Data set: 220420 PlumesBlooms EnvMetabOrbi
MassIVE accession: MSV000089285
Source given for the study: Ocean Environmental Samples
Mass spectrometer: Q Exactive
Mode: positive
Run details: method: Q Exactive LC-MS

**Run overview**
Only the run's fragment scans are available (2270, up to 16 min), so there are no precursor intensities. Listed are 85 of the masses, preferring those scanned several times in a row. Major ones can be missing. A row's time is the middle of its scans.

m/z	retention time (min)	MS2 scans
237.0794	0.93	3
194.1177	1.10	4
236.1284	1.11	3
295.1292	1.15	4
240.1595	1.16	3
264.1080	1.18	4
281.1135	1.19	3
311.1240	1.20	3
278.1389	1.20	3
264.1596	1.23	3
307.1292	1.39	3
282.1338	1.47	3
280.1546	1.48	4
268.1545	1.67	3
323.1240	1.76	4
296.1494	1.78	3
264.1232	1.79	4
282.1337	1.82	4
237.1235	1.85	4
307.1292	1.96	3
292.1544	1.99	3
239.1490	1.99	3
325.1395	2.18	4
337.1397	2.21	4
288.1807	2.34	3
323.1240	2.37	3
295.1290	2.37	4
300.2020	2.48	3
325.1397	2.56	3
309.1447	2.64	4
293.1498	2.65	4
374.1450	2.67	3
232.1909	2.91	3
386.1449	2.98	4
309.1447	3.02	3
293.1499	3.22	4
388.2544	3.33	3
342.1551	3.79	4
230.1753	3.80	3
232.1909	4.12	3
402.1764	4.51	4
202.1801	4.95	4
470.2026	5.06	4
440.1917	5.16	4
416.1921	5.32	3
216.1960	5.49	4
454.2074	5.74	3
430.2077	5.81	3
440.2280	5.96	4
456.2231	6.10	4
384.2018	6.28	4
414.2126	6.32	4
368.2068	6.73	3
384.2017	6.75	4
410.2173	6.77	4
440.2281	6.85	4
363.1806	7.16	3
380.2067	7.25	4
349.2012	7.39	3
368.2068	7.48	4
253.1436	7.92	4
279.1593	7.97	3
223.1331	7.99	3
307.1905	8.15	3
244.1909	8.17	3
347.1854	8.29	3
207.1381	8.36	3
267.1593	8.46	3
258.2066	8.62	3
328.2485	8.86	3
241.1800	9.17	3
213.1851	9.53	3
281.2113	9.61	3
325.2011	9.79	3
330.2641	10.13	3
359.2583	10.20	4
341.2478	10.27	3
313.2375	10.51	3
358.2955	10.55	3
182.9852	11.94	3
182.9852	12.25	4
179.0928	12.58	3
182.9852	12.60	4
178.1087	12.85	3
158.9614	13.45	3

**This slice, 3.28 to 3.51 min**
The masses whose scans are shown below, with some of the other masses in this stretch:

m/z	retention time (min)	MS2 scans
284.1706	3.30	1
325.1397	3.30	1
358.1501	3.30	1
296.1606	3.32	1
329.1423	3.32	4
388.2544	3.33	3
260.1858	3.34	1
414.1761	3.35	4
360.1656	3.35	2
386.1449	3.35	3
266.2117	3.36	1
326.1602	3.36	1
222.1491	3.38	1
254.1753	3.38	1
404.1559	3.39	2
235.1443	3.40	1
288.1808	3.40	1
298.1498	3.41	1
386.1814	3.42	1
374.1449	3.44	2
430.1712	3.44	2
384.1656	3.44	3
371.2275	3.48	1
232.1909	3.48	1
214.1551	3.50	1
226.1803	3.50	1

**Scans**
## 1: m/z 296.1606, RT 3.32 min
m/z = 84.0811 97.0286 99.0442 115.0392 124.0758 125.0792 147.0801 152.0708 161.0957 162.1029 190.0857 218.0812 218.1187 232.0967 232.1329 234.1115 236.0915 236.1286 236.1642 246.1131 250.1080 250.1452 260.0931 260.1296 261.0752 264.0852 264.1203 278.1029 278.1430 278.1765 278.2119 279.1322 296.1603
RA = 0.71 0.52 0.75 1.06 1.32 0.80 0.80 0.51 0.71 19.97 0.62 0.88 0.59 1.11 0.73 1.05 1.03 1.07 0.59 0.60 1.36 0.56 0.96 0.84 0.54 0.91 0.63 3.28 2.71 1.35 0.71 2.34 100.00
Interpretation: Best ion formula, uncertain: C14H22N3O4+. This ion alone may not settle the call.
Peak assignments:
115.0392 = C5H7O3+
124.0758 = C7H10NO+
147.0801 = C10H11O+
162.1029 = C9H12N3+
218.0812 = C12H12NO3+
232.0967 = C13H14NO3+
236.0915 = C12H14NO4+
236.1286 = C13H18NO3+
250.1080 = C13H16NO4+
296.1603 = precursor

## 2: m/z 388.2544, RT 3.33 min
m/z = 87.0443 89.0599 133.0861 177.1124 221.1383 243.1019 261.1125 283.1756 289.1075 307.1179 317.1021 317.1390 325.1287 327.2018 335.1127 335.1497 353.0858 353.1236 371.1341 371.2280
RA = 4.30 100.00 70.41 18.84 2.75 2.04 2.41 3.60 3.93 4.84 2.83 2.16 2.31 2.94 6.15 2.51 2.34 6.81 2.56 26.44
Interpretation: Likely Octaethylene glycol, OCCOCCOCCOCCOCCOCCOCCOCCO (C16H34O9, [M+NH4]+). Likely class: Organooxygen compounds.
Peak assignments:
87.0443 = C4H7O2+
89.0599 = C4H9O2+ (*CCOCCO)
177.1124 = C8H17O4+ (*CCOCCOCCOCCO)
371.2280 = C16H35O9+
Structure candidates for C16H34O9 [M+NH4]+, most likely first:
Octaethylene glycol, OCCOCCOCCOCCOCCOCCOCCOCCO (0.88)
something else (0.12)

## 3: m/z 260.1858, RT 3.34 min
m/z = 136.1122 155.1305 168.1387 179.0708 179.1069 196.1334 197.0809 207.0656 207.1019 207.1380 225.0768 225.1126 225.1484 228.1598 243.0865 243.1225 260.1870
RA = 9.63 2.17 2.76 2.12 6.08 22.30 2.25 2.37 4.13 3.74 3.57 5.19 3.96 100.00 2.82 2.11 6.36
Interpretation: Ion formula C13H26NO4+; adduct and structure open.
Peak assignments:
136.1122 = C9H14N+
179.1069 = C11H15O2+
196.1334 = C11H18NO2+
228.1598 = C12H22NO3+
260.1870 = precursor

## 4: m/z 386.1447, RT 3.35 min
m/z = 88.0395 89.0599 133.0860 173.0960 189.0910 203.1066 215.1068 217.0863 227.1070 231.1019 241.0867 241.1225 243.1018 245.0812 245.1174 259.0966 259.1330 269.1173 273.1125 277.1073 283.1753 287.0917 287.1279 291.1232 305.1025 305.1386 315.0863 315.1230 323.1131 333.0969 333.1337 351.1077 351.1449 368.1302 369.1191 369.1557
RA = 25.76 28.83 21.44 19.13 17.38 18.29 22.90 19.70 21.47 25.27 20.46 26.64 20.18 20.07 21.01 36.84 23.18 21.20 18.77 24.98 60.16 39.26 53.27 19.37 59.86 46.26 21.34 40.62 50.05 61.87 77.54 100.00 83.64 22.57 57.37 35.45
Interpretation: Ion formula C17H24NO9+; adduct and structure open.
Peak assignments:
89.0599 = C4H9O2+
173.0960 = C12H13O+
189.0910 = C12H13O2+
203.1066 = C13H15O2+
215.1068 = C14H15O2+
217.0863 = C13H13O3+
227.1070 = C15H15O2+
231.1019 = C14H15O3+
241.0867 = C15H13O3+
241.1225 = C16H17O2+
243.1018 = C15H15O3+
245.0812 = C14H13O4+
245.1174 = C15H17O3+
259.0966 = C15H15O4+
259.1330 = C16H19O3+
273.1125 = C16H17O4+
277.1073 = C15H17O5+
287.0917 = C16H15O5+
291.1232 = C16H19O5+
305.1025 = C16H17O6+
315.0863 = C17H15O6+
323.1131 = C16H19O7+
333.0969 = C17H17O7+
351.1077 = C17H19O8+
369.1191 = C17H21O9+

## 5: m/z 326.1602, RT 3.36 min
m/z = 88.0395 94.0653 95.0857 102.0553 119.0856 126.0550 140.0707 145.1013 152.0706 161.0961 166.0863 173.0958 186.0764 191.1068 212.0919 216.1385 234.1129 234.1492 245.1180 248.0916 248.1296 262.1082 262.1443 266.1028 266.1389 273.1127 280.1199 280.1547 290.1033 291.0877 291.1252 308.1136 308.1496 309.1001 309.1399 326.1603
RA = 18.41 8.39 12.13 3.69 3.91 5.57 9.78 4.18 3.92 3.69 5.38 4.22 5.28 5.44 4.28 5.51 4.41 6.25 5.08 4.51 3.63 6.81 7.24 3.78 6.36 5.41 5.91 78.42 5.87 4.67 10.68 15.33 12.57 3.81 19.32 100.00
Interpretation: Ion C16H24NO6+, likely [M+H]+ of C16H23NO6; structure open.
Peak assignments:
88.0395 = C3H6NO2+
94.0653 = C6H8N+
95.0857 = C7H11+
102.0553 = C4H8NO2+
119.0856 = C9H11+
126.0550 = C6H8NO2+
140.0707 = C7H10NO2+
152.0706 = C8H10NO2+
161.0961 = C11H13O+
166.0863 = C9H12NO2+
173.0958 = C12H13O+
186.0764 = C8H12NO4+
191.1068 = C12H15O2+
212.0919 = C10H14NO4+
216.1385 = C14H18NO+
234.1129 = C13H16NO3+
234.1492 = C14H20NO2+
245.1180 = C15H17O3+
248.0916 = C13H14NO4+
262.1082 = C14H16NO4+
262.1443 = C15H20NO3+
266.1028 = C13H16NO5+
266.1389 = C14H20NO4+
273.1127 = C16H17O4+
280.1547 = C15H22NO4+
308.1496 = C16H22NO5+
326.1603 = precursor

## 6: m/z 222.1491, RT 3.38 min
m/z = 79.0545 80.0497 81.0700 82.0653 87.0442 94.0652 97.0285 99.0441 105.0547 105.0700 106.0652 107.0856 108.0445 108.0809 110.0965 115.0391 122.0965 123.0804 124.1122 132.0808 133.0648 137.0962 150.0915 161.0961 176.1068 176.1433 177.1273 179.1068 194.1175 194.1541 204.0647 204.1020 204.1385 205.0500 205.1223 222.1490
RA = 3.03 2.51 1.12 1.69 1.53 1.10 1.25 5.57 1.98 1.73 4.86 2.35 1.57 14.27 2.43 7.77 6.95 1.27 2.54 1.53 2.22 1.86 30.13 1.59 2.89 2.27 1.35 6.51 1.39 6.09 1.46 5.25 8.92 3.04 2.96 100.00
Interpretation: Ion formula C13H20NO2+; adduct and structure open.
Peak assignments:
79.0545 = C6H7+
80.0497 = C5H6N+
82.0653 = C5H8N+
87.0442 = C4H7O2+
97.0285 = C5H5O2+
99.0441 = C5H7O2+
105.0700 = C8H9+
106.0652 = C7H8N+
107.0856 = C8H11+
108.0445 = C6H6NO+
108.0809 = C7H10N+
110.0965 = C7H12N+
122.0965 = C8H12N+
123.0804 = C8H11O+
124.1122 = C8H14N+
132.0808 = C9H10N+
133.0648 = C9H9O+
137.0962 = C9H13O+
150.0915 = C9H12NO+
161.0961 = C11H13O+
176.1068 = C11H14NO+
176.1433 = C12H18N+
177.1273 = C12H17O+
179.1068 = C11H15O2+
194.1175 = C11H16NO2+
194.1541 = C12H20NO+
204.1385 = C13H18NO+
205.1223 = C13H17O2+
222.1490 = precursor

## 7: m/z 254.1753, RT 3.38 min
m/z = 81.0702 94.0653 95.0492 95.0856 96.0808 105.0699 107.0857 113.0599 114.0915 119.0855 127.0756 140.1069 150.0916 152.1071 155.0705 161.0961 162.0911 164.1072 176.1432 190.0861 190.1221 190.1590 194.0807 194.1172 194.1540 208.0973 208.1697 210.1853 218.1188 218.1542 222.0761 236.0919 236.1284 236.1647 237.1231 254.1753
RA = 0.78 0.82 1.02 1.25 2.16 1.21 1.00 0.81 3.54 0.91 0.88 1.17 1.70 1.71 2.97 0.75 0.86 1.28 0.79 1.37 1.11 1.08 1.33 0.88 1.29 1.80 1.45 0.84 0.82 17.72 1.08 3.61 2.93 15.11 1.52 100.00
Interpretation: Ion C14H24NO3+, likely [M+H]+ of C14H23NO3; structure open.
Peak assignments:
81.0702 = C6H9+
94.0653 = C6H8N+
95.0492 = C6H7O+
95.0856 = C7H11+
96.0808 = C6H10N+
105.0699 = C8H9+
107.0857 = C8H11+
113.0599 = C6H9O2+
114.0915 = C6H12NO+
119.0855 = C9H11+
127.0756 = C7H11O2+
140.1069 = C8H14NO+
150.0916 = C9H12NO+
152.1071 = C9H14NO+
155.0705 = C8H11O3+
161.0961 = C11H13O+
164.1072 = C10H14NO+
176.1432 = C12H18N+
190.1221 = C12H16NO+
190.1590 = C13H20N+
194.1172 = C11H16NO2+
194.1540 = C12H20NO+
208.1697 = C13H22NO+
210.1853 = C13H24NO+
218.1542 = C14H20NO+
236.1647 = C14H22NO2+
254.1753 = precursor

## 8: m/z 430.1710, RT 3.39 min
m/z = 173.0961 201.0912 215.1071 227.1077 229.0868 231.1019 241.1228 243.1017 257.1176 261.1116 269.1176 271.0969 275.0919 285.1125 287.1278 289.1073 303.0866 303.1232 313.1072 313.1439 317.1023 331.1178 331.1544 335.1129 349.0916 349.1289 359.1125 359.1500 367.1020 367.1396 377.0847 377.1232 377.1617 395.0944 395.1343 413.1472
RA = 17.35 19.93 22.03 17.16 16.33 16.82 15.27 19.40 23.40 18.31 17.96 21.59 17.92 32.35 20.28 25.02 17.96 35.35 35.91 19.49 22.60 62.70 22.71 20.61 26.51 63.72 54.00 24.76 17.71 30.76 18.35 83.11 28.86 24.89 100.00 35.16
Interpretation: Ion C19H28NO10+, likely [M+NH4]+ of C19H24O10; structure open.
Peak assignments:
173.0961 = C12H13O+
201.0912 = C13H13O2+
215.1071 = C14H15O2+
227.1077 = C15H15O2+
229.0868 = C14H13O3+
231.1019 = C14H15O3+
241.1228 = C16H17O2+
257.1176 = C16H17O3+
261.1116 = C15H17O4+
269.1176 = C17H17O3+
271.0969 = C16H15O4+
285.1125 = C17H17O4+
287.1278 = C17H19O4+
289.1073 = C16H17O5+
303.0866 = C16H15O6+
303.1232 = C17H19O5+
313.1072 = C18H17O5+
317.1023 = C17H17O6+
331.1178 = C18H19O6+
335.1129 = C17H19O7+
349.0916 = C17H17O8+
349.1289 = C18H21O7+
359.1125 = C19H19O7+
367.1020 = C17H19O9+
367.1396 = C18H23O8+
377.1232 = C19H21O8+
395.1343 = C19H23O9+

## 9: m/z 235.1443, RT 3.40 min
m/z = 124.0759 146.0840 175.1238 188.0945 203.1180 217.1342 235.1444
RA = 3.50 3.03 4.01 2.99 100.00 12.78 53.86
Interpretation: Ion C13H19N2O2+, likely [M+H]+ of C13H18N2O2; structure open.
Peak assignments:
175.1238 = C11H15N2+
203.1180 = C12H15N2O+
217.1342 = C13H17N2O+
235.1444 = precursor

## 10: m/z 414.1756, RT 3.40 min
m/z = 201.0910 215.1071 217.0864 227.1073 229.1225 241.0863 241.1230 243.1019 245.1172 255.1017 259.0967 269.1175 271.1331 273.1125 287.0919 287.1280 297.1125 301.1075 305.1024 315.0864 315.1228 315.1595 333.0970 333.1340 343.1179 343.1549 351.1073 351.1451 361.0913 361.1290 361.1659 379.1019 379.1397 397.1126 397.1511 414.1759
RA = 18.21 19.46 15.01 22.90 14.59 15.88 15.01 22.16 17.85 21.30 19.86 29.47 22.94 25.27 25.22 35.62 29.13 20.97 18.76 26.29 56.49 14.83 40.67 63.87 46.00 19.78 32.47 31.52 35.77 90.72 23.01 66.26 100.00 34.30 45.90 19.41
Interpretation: Ion C19H28NO9+, likely [M+NH4]+ of C19H24O9; structure open.
Peak assignments:
201.0910 = C13H13O2+
215.1071 = C14H15O2+
217.0864 = C13H13O3+
227.1073 = C15H15O2+
229.1225 = C15H17O2+
241.1230 = C16H17O2+
245.1172 = C15H17O3+
255.1017 = C16H15O3+
269.1175 = C17H17O3+
271.1331 = C17H19O3+
273.1125 = C16H17O4+
287.0919 = C16H15O5+
287.1280 = C17H19O4+
297.1125 = C18H17O4+
301.1075 = C17H17O5+
305.1024 = C16H17O6+
315.0864 = C17H15O6+
315.1228 = C18H19O5+
333.0970 = C17H17O7+
333.1340 = C18H21O6+
343.1179 = C19H19O6+
351.1073 = C17H19O8+
351.1451 = C18H23O7+
361.1290 = C19H21O7+
379.1397 = C19H23O8+
414.1759 = precursor

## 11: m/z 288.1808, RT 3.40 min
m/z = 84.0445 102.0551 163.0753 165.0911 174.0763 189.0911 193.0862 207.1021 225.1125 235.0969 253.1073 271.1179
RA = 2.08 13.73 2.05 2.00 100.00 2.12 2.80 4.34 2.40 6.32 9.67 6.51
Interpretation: Best ion formula, uncertain: C14H26NO5+.
Peak assignments:
102.0551 = C4H8NO2+
174.0763 = C7H12NO4+
207.1021 = C12H15O3+

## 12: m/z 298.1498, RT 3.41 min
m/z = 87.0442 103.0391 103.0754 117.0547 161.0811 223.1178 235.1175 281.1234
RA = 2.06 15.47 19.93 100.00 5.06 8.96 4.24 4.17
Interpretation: Tentatively COC(=O)COCCOCCOCCOCC(=O)O (C11H20O8, [M+NH4]+). Likely class: Carboxylic acids and derivatives.
Peak assignments:
103.0391 = C4H7O3+
103.0754 = C5H11O2+
117.0547 = C5H9O3+
161.0811 = C7H13O4+
223.1178 = C9H19O6+
235.1175 = C10H19O6+
281.1234 = C11H21O8+
Structure candidates for C11H20O8 [M+NH4]+, most likely first:
COC(=O)COCCOCCOCCOCC(=O)O (0.57)
something else (0.43)

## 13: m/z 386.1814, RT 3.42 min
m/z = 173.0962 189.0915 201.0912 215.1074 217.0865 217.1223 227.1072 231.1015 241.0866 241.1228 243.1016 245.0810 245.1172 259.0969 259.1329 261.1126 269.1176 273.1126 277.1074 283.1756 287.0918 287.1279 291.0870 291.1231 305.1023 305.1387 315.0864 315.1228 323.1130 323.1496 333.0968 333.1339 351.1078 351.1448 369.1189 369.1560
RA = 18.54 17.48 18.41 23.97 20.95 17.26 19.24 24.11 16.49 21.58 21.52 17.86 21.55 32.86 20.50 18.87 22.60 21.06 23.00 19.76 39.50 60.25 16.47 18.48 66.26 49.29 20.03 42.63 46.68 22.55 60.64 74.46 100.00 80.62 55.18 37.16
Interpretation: Ion C18H28NO8+, likely [M+NH4]+ of C18H24O8; structure open.
Peak assignments:
173.0962 = C12H13O+
189.0915 = C12H13O2+
201.0912 = C13H13O2+
217.1223 = C14H17O2+
227.1072 = C15H15O2+
241.0866 = C15H13O3+
241.1228 = C16H17O2+
243.1016 = C15H15O3+
245.1172 = C15H17O3+
259.0969 = C15H15O4+
259.1329 = C16H19O3+
261.1126 = C15H17O4+
269.1176 = C17H17O3+
273.1126 = C16H17O4+
277.1074 = C15H17O5+
287.0918 = C16H15O5+
287.1279 = C17H19O4+
291.0870 = C15H15O6+
291.1231 = C16H19O5+
305.1023 = C16H17O6+
305.1387 = C17H21O5+
315.1228 = C18H19O5+
323.1130 = C16H19O7+
323.1496 = C17H23O6+
333.1339 = C18H21O6+
351.1448 = C18H23O7+

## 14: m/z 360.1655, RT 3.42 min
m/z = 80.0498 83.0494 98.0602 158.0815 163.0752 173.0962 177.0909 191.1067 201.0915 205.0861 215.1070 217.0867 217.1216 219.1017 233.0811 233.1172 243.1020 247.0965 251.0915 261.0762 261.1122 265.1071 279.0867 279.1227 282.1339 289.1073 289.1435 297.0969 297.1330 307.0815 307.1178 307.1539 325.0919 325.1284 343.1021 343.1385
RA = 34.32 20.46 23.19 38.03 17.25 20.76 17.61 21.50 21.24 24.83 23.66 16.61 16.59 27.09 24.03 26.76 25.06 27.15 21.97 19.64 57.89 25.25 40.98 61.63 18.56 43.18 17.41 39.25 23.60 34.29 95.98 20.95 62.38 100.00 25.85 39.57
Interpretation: Ion formula C16H26NO8+; adduct and structure open.
Peak assignments:
83.0494 = C5H7O+
158.0815 = C7H12NO3+
163.0752 = C10H11O2+
173.0962 = C12H13O+
177.0909 = C11H13O2+
191.1067 = C12H15O2+
201.0915 = C13H13O2+
215.1070 = C14H15O2+
217.0867 = C13H13O3+
217.1216 = C14H17O2+
219.1017 = C13H15O3+
233.0811 = C13H13O4+
233.1172 = C14H17O3+
243.1020 = C15H15O3+
247.0965 = C14H15O4+
251.0915 = C13H15O5+
261.0762 = C14H13O5+
261.1122 = C15H17O4+
265.1071 = C14H17O5+
279.0867 = C14H15O6+
279.1227 = C15H19O5+
282.1339 = C14H20NO5+
289.1073 = C16H17O5+
297.0969 = C14H17O7+
297.1330 = C15H21O6+
307.1178 = C16H19O6+
325.1284 = C16H21O7+
343.1385 = C16H23O8+

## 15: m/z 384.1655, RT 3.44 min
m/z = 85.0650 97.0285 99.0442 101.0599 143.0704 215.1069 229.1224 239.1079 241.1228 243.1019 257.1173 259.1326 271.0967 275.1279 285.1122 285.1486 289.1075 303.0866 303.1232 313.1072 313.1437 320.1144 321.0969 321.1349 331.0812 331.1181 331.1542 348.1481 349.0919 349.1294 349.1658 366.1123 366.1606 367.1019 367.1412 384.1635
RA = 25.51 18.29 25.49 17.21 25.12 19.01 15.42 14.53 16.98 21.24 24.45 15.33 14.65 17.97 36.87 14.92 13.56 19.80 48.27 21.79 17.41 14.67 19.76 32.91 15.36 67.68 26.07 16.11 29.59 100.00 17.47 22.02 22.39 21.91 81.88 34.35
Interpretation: Ion C18H26NO8+, likely [M+NH4]+ of C18H22O8; structure open.
Peak assignments:
85.0650 = C5H9O+
97.0285 = C5H5O2+
99.0442 = C5H7O2+
101.0599 = C5H9O2+
143.0704 = C7H11O3+
215.1069 = C14H15O2+
229.1224 = C15H17O2+
239.1079 = C16H15O2+
241.1228 = C16H17O2+
243.1019 = C15H15O3+
257.1173 = C16H17O3+
259.1326 = C16H19O3+
271.0967 = C16H15O4+
275.1279 = C16H19O4+
285.1122 = C17H17O4+
289.1075 = C16H17O5+
303.0866 = C16H15O6+
303.1232 = C17H19O5+
313.1072 = C18H17O5+
321.0969 = C16H17O7+
331.1181 = C18H19O6+
349.1294 = C18H21O7+
384.1635 = precursor

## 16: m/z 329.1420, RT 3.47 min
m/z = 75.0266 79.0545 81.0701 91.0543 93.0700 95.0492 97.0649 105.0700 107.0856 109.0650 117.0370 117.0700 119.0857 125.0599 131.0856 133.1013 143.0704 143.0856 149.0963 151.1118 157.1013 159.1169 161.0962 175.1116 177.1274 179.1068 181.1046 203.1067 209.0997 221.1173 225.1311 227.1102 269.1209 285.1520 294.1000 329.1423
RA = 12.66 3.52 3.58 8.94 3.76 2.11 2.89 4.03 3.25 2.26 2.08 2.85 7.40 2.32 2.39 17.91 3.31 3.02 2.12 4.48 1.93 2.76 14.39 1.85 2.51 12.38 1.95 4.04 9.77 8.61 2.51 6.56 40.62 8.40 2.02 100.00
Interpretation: Neutral losses: CO2 to 285.1520, C2H4O2 to 269.1209. Tentative formulas, best first: C16H25O5S+ 0.87. Under C16H25O5S+: fragments: 285.1520 C15H25O3S+, 269.1209 C14H21O3S+, 227.1102 C12H19O2S+, 225.1311 C13H21OS+, 221.1173 C13H17O3+, 209.0997 C12H17OS+, 203.1067 C13H15O2+, 181.1046 C11H17S+, 179.1068 C11H15O2+, 177.1274 C12H17O+, 175.1116 C12H15O+, 161.0962 C11H13O+, 159.1169 C12H15+, 157.1013 C12H13+, 151.1118 C10H15O+, 149.0963 C10H13O+, 143.0856 C11H11+, 143.0704 C7H11O3+, 131.0856 C10H11+, 125.0599 C7H9O2+, 119.0857 C9H11+, 117.0700 C9H9+, 117.0370 C5H9OS+, 109.0650 C7H9O+, 107.0856 C8H11+, 105.0700 C8H9+, 97.0649 C6H9O+, 95.0492 C6H7O+, 93.0700 C7H9+, 91.0543 C7H7+, 81.0701 C6H9+, 79.0545 C6H7+, 75.0266 C3H7S+. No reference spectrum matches.

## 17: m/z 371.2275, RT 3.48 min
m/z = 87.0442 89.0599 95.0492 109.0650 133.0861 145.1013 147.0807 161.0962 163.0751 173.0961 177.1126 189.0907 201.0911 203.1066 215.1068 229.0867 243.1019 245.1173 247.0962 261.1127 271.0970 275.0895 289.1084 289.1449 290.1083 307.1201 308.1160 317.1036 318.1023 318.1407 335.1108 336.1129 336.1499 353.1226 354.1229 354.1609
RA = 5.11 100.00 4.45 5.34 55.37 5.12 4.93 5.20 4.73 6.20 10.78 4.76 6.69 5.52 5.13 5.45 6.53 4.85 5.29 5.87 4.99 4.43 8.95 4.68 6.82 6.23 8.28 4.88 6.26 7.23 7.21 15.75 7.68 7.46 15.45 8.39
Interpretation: Tentatively Octaethylene glycol, OCCOCCOCCOCCOCCOCCOCCOCCO (C16H34O9, [M+H]+).
Peak assignments:
87.0442 = C4H7O2+
89.0599 = C4H9O2+
95.0492 = C6H7O+
109.0650 = C7H9O+
147.0807 = C10H11O+
161.0962 = C11H13O+
163.0751 = C10H11O2+
173.0961 = C12H13O+
177.1126 = C8H17O4+
189.0907 = C12H13O2+
201.0911 = C13H13O2+
203.1066 = C13H15O2+
Structure candidates for C16H34O9 [M+H]+, most likely first:
Octaethylene glycol, OCCOCCOCCOCCOCCOCCOCCOCCO (0.64)
something else (0.36)

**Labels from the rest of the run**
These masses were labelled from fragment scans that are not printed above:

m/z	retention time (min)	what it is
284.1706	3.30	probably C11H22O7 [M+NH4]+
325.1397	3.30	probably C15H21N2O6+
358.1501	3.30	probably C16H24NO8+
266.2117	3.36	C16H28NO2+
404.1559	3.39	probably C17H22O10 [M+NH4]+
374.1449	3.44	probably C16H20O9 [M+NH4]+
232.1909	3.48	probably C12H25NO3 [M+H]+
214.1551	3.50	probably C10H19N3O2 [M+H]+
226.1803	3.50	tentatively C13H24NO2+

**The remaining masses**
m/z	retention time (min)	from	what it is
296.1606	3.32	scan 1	tentatively C14H22N3O4+
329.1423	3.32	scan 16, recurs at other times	unknown (perhaps background, or a peak's tail)
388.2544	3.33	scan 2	likely Octaethylene glycol, C16H34O9 [M+NH4]+, usually a lab contaminant
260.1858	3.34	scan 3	C13H26NO4+
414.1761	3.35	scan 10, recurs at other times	probably C19H24O9 [M+NH4]+ (perhaps background, or a peak's tail)
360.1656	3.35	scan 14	C16H26NO8+
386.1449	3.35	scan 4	C17H24NO9+
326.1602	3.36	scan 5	probably C16H23NO6 [M+H]+
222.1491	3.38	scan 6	C13H20NO2+
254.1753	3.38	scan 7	probably C14H23NO3 [M+H]+
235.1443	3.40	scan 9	probably C13H18N2O2 [M+H]+
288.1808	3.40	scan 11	tentatively C14H26NO5+
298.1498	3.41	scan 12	tentatively COC(=O)COCCOCCOCCOCC(=O)O, C11H20O8 [M+NH4]+, usually a lab contaminant
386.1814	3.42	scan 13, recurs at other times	probably C18H24O8 [M+NH4]+ (perhaps background, or a peak's tail)
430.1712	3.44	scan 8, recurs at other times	probably C19H24O10 [M+NH4]+ (perhaps background, or a peak's tail)
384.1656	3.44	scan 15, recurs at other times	probably C18H22O8 [M+NH4]+ (perhaps background, or a peak's tail)
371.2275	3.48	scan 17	tentatively Octaethylene glycol, C16H34O9 [M+H]+, usually a lab contaminant